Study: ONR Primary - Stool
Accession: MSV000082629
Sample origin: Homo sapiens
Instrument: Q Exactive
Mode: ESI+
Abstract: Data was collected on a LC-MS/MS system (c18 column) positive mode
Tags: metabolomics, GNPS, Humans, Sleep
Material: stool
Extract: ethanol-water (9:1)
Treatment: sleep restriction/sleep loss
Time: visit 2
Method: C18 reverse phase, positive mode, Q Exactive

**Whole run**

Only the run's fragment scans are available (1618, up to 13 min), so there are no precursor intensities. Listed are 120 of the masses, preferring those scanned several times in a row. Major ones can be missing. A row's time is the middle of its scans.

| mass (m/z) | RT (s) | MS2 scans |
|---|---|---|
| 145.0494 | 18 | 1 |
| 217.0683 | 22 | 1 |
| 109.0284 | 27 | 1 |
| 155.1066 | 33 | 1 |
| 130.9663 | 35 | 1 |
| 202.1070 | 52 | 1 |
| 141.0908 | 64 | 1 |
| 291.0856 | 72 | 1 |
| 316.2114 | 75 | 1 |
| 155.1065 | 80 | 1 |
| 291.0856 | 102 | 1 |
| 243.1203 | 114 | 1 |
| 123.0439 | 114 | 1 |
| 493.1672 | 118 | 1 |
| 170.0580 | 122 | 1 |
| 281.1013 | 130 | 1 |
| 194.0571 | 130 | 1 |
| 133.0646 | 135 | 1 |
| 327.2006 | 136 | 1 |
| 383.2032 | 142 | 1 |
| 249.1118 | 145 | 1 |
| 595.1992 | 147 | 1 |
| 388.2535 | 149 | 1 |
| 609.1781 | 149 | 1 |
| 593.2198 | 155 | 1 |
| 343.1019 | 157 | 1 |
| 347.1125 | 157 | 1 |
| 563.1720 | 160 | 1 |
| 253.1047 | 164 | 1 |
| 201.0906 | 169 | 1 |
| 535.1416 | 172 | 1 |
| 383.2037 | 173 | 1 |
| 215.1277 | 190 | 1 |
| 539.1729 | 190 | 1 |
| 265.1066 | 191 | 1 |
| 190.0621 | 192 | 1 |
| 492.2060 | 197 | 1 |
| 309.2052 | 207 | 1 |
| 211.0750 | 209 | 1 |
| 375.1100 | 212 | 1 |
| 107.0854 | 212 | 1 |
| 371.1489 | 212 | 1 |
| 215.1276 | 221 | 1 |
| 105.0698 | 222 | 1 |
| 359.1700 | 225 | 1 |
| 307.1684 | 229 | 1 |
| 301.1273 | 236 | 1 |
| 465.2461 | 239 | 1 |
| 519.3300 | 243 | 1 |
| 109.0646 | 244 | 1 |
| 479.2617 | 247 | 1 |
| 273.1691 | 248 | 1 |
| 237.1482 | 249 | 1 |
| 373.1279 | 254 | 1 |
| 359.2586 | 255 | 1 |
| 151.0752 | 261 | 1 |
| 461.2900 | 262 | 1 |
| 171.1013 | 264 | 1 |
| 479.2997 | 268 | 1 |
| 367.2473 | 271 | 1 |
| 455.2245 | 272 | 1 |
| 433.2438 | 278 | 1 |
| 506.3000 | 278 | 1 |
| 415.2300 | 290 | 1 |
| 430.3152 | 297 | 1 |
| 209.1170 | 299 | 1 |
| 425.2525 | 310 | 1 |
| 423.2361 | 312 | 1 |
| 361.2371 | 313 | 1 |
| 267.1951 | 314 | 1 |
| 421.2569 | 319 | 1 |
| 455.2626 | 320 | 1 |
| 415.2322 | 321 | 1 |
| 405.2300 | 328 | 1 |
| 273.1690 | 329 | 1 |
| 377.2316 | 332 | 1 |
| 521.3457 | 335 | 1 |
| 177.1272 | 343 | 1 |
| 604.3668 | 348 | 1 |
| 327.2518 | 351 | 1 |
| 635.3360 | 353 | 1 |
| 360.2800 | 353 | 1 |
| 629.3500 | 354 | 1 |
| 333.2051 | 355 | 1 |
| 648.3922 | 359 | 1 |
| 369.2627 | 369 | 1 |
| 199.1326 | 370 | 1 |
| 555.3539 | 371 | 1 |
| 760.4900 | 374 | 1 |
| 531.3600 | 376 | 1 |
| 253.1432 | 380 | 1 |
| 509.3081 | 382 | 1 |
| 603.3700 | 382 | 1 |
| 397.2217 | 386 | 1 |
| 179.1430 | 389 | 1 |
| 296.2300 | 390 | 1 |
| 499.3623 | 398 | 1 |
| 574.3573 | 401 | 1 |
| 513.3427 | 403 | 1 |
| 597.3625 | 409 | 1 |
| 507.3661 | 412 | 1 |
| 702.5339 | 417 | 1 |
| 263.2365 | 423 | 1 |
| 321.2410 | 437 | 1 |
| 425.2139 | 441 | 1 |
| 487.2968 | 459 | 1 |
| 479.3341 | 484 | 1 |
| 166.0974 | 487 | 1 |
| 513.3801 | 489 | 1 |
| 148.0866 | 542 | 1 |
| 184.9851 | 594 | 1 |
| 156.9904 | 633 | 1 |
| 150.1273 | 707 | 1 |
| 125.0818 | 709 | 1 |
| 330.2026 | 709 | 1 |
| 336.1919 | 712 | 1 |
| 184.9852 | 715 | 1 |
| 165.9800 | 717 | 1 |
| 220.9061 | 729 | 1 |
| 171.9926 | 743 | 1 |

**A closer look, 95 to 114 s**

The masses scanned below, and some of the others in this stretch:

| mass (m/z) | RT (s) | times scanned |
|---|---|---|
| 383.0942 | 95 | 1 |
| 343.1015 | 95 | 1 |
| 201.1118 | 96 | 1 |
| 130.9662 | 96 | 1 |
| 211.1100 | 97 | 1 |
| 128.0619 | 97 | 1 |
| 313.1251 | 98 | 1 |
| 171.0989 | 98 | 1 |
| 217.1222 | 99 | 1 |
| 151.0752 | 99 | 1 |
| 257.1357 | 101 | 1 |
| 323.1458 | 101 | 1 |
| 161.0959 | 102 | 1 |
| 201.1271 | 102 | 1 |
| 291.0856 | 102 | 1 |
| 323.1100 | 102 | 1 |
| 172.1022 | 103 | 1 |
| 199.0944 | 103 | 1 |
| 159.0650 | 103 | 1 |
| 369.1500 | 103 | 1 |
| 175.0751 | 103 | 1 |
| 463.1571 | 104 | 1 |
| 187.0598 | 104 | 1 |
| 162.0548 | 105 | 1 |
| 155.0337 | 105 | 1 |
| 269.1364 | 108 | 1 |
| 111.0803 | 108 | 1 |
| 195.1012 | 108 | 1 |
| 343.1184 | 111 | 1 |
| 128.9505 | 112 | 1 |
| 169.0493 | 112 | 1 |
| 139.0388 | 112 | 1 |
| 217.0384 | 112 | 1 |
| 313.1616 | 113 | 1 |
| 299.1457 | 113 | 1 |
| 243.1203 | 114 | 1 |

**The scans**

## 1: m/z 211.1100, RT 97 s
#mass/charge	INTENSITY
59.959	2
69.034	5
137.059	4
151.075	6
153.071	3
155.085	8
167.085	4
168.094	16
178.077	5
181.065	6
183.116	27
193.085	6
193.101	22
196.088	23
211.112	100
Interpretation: Ion C15H15O+, likely [M+H]+ of C15H14O; structure open. Confidence 0.79.
Peak formulas, by exact mass: 211.112 C15H15O+ precursor; 196.088 C14H12O+•; 193.101 C15H13+ loss of H2O; 183.116 C14H15+ loss of CO; 181.065 C13H9O+ loss of C2H6; 178.077 C14H10+•; 168.094 C13H12+•; 167.085 C13H11+ loss of C2H4O; 155.085 C12H11+ loss of C3H4O; 69.034 C4H5O+

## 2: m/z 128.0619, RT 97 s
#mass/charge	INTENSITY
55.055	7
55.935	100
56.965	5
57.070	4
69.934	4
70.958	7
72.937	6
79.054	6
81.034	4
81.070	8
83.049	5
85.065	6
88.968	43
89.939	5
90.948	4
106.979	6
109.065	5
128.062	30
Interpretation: Unknown.

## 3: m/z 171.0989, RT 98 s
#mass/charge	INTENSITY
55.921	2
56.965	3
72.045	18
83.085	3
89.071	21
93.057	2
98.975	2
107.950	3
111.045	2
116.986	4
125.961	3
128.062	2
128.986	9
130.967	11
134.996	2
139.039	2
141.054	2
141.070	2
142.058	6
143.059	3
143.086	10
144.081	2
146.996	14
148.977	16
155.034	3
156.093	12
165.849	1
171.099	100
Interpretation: No confident match or formula.

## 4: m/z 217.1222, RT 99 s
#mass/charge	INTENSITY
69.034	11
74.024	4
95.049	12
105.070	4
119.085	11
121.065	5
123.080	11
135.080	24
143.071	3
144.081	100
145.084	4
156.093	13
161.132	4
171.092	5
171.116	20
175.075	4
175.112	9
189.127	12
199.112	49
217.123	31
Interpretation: Ion formula C14H17O2+; adduct and structure open. Confidence 0.98.
Peak formulas, by exact mass: 217.123 C14H17O2+ precursor; 199.112 C14H15O+ loss of H2O; 189.127 C13H17O+ loss of CO; 175.112 C12H15O+ loss of C2H2O; 175.075 C11H11O2+ loss of C3H6; 171.116 C13H15+ loss of CH2O2; 156.093 C12H12+•; 121.065 C8H9O+ loss of C6H8O; 119.085 C9H11+ loss of C5H6O2; 95.049 C6H7O+; 69.034 C4H5O+

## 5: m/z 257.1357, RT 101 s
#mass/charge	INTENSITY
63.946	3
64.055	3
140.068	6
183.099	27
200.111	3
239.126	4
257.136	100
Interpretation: Ion C11H22NaO5+, likely [M+Na]+ of C11H22O5; structure open. Confidence 0.97.
Peak formulas, by exact mass: 257.136 C11H22NaO5+ precursor; 239.126 C11H20NaO4+ loss of H2O; 183.099 C8H16NaO3+ loss of C3H6O2

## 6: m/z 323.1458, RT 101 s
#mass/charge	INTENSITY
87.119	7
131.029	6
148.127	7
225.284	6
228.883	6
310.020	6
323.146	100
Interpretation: Best ion formula, uncertain: C15H24NaO6+. This scan alone may not settle the call.

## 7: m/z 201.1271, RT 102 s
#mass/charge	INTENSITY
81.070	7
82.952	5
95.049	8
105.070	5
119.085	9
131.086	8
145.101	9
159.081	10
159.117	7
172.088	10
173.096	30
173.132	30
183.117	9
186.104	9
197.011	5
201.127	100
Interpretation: Ion formula C14H17O+; adduct and structure open. Confidence 1.00.
Peak formulas, by exact mass: 201.127 C14H17O+ precursor; 186.104 C13H14O+•; 183.117 C14H15+ loss of H2O; 173.132 C13H17+ loss of CO; 173.096 C12H13O+ loss of C2H4; 172.088 C12H12O+•; 159.117 C12H15+ loss of C2H2O; 159.081 C11H11O+ loss of C3H6; 145.101 C11H13+ loss of C3H4O; 131.086 C10H11+ loss of C4H6O; 119.085 C9H11+ loss of C5H6O; 105.070 C8H9+ loss of C6H8O; 95.049 C6H7O+; 81.070 C6H9+

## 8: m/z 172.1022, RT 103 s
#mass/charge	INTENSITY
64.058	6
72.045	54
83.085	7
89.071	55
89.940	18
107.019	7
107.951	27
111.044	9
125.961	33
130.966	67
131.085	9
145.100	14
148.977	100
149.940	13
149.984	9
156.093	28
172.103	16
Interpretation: Not annotated.

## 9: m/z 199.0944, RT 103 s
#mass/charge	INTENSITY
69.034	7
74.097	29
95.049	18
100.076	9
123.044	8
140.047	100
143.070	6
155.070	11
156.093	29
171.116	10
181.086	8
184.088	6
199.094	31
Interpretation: Low-mass fragments fit 155.070 C8H11O3+, 143.070 C7H11O3+, 123.044 C7H7O2+, 95.049 C6H7O+.

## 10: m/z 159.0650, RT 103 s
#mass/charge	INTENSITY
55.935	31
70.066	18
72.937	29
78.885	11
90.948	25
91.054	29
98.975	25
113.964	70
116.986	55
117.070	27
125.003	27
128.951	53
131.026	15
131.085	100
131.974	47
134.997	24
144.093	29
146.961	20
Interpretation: Low-mass fragments fit 91.054 C7H7+. Possible markers: 91.054 (benzyl or tropylium).

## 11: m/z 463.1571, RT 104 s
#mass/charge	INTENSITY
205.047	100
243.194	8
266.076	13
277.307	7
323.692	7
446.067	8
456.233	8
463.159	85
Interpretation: Best ion formula, uncertain: C21H28NaO10+. Confidence 0.73.
Peak formulas, by exact mass: 463.159 C21H28NaO10+ precursor; 266.076 C11H15NaO6+•; 205.047 C9H10NaO4+

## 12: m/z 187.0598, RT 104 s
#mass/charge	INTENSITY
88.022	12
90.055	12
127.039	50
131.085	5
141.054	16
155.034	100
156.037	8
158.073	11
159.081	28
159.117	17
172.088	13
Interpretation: Ion C8H11O5+, likely [M+H]+ of C8H10O5; structure open. Confidence 0.97.
Candidates for C8H10O5 [M+H]+, with the chance of each: dimethyl (2Z,4E)-2-hydroxyhexa-2,4-dienedioate, COC(=O)C=CC=C(O)C(=O)OC, p=5%; 4R-Talactone B, COC(=O)CC1=C(O)C(=O)OC1C, p=5%; other, p=90%
Peak formulas, by exact mass: 155.034 C7H7O4+ loss of CH4O; 141.054 C7H9O3+ loss of CH2O2; 127.039 C6H7O3+ loss of C2H4O2

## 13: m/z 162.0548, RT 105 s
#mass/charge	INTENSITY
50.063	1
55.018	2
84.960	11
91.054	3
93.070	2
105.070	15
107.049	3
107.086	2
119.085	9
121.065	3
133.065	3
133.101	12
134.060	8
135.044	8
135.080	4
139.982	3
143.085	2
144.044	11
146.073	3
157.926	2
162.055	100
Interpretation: Best ion formula, uncertain: C9H8NO2+. This scan alone may not settle the call.

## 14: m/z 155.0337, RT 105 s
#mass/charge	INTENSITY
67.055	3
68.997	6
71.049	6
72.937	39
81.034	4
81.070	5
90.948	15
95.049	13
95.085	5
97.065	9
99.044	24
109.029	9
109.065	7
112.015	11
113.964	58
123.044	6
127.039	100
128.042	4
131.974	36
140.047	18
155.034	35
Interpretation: Ion C7H7O4+, likely [M+H]+ of C7H6O4; structure open.

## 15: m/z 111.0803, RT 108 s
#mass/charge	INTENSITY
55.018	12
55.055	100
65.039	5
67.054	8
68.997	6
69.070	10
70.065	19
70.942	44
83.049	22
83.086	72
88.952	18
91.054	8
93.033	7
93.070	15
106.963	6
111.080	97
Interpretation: Losses from the precursor: H2O to 93.070, CO to 83.086, C2H4 to 83.049, C4H8 to 55.018. Low-mass fragments fit 93.070 C7H9+, 83.086 C6H11+, 83.049 C5H7O+, 70.065 C4H8N+, 69.070 C5H9+, 67.054 C5H7+, 65.039 C5H5+, 55.055 C4H7+, 55.018 C3H3O+. Possible markers: 70.065 (proline immonium).

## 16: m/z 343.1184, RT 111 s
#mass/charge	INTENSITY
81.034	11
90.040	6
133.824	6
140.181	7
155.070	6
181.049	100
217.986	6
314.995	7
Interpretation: Low-mass fragments fit 155.070 C8H11O3+, 81.034 C5H5O+.

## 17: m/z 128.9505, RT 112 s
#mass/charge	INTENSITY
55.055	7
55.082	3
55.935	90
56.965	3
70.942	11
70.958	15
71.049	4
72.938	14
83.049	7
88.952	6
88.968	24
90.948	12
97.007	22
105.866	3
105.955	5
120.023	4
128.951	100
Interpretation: Reads as inorganic or metal-containing ion. Confidence 0.80.

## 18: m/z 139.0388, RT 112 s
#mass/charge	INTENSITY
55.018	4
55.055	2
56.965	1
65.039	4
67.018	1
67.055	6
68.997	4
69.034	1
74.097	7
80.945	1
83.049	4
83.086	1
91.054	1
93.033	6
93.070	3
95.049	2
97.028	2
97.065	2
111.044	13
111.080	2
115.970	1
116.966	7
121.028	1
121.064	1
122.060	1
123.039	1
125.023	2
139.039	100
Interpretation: Ion formula C7H7O3+; adduct and structure open. Confidence 0.98.
Peak formulas, by exact mass: 139.039 C7H7O3+ precursor; 125.023 C6H5O3+ loss of CH2; 121.028 C7H5O2+ loss of H2O; 111.044 C6H7O2+ loss of CO; 97.028 C5H5O2+ loss of C2H2O; 95.049 C6H7O+ loss of CO2; 93.033 C6H5O+ loss of CH2O2; 83.049 C5H7O+ loss of C2O2; 69.034 C4H5O+ loss of C3H2O2; 68.997 C3HO2+ loss of C4H6O; 67.055 C5H7+ loss of C2O3; 67.018 C4H3O+ loss of C3H4O2; 65.039 C5H5+ loss of C2H2O3; 55.055 C4H7+ loss of C3O3; 55.018 C3H3O+ loss of C4H4O2

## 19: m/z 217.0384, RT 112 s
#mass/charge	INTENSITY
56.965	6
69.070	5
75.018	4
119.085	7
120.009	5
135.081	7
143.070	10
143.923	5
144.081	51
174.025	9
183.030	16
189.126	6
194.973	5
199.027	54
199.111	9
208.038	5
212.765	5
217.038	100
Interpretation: Losses from the precursor: H2O to 199.027. Low-mass fragments fit 143.070 C7H11O3+, 69.070 C5H9+.

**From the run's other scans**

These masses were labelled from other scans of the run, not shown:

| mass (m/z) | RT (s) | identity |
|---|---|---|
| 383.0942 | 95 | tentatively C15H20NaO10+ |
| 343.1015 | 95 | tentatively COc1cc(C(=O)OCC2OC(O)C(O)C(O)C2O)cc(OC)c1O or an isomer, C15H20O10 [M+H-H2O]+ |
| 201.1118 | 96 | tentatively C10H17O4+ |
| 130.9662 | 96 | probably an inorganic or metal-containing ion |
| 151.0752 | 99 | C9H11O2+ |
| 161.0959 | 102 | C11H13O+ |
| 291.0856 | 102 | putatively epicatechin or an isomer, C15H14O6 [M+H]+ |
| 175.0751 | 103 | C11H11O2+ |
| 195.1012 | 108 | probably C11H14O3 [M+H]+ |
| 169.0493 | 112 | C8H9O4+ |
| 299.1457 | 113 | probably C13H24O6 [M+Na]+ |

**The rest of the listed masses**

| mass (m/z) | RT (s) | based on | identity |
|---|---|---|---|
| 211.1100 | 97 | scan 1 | probably C15H14O [M+H]+ |
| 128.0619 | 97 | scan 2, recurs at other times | no label (perhaps background, or a peak's tail) |
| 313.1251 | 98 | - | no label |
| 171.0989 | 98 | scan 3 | no label |
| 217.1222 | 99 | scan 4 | C14H17O2+ |
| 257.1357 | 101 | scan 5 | probably C11H22O5 [M+Na]+ |
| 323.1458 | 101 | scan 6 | tentatively C15H24NaO6+ |
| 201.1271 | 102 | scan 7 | C14H17O+ |
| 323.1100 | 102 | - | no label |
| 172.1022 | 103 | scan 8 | no label |
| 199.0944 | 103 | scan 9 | no label |
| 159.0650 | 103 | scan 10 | no label |
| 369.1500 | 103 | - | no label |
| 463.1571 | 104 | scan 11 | tentatively C21H28NaO10+ |
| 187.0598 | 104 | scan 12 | probably C8H10O5 [M+H]+ |
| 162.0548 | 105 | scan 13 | tentatively C9H8NO2+ |
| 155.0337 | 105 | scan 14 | probably C7H6O4 [M+H]+ |
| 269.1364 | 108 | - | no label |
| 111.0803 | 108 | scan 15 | no label |
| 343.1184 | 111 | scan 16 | no label |
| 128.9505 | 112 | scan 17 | probably an inorganic or metal-containing ion |
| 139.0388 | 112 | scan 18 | C7H7O3+ |
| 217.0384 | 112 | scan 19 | no label |
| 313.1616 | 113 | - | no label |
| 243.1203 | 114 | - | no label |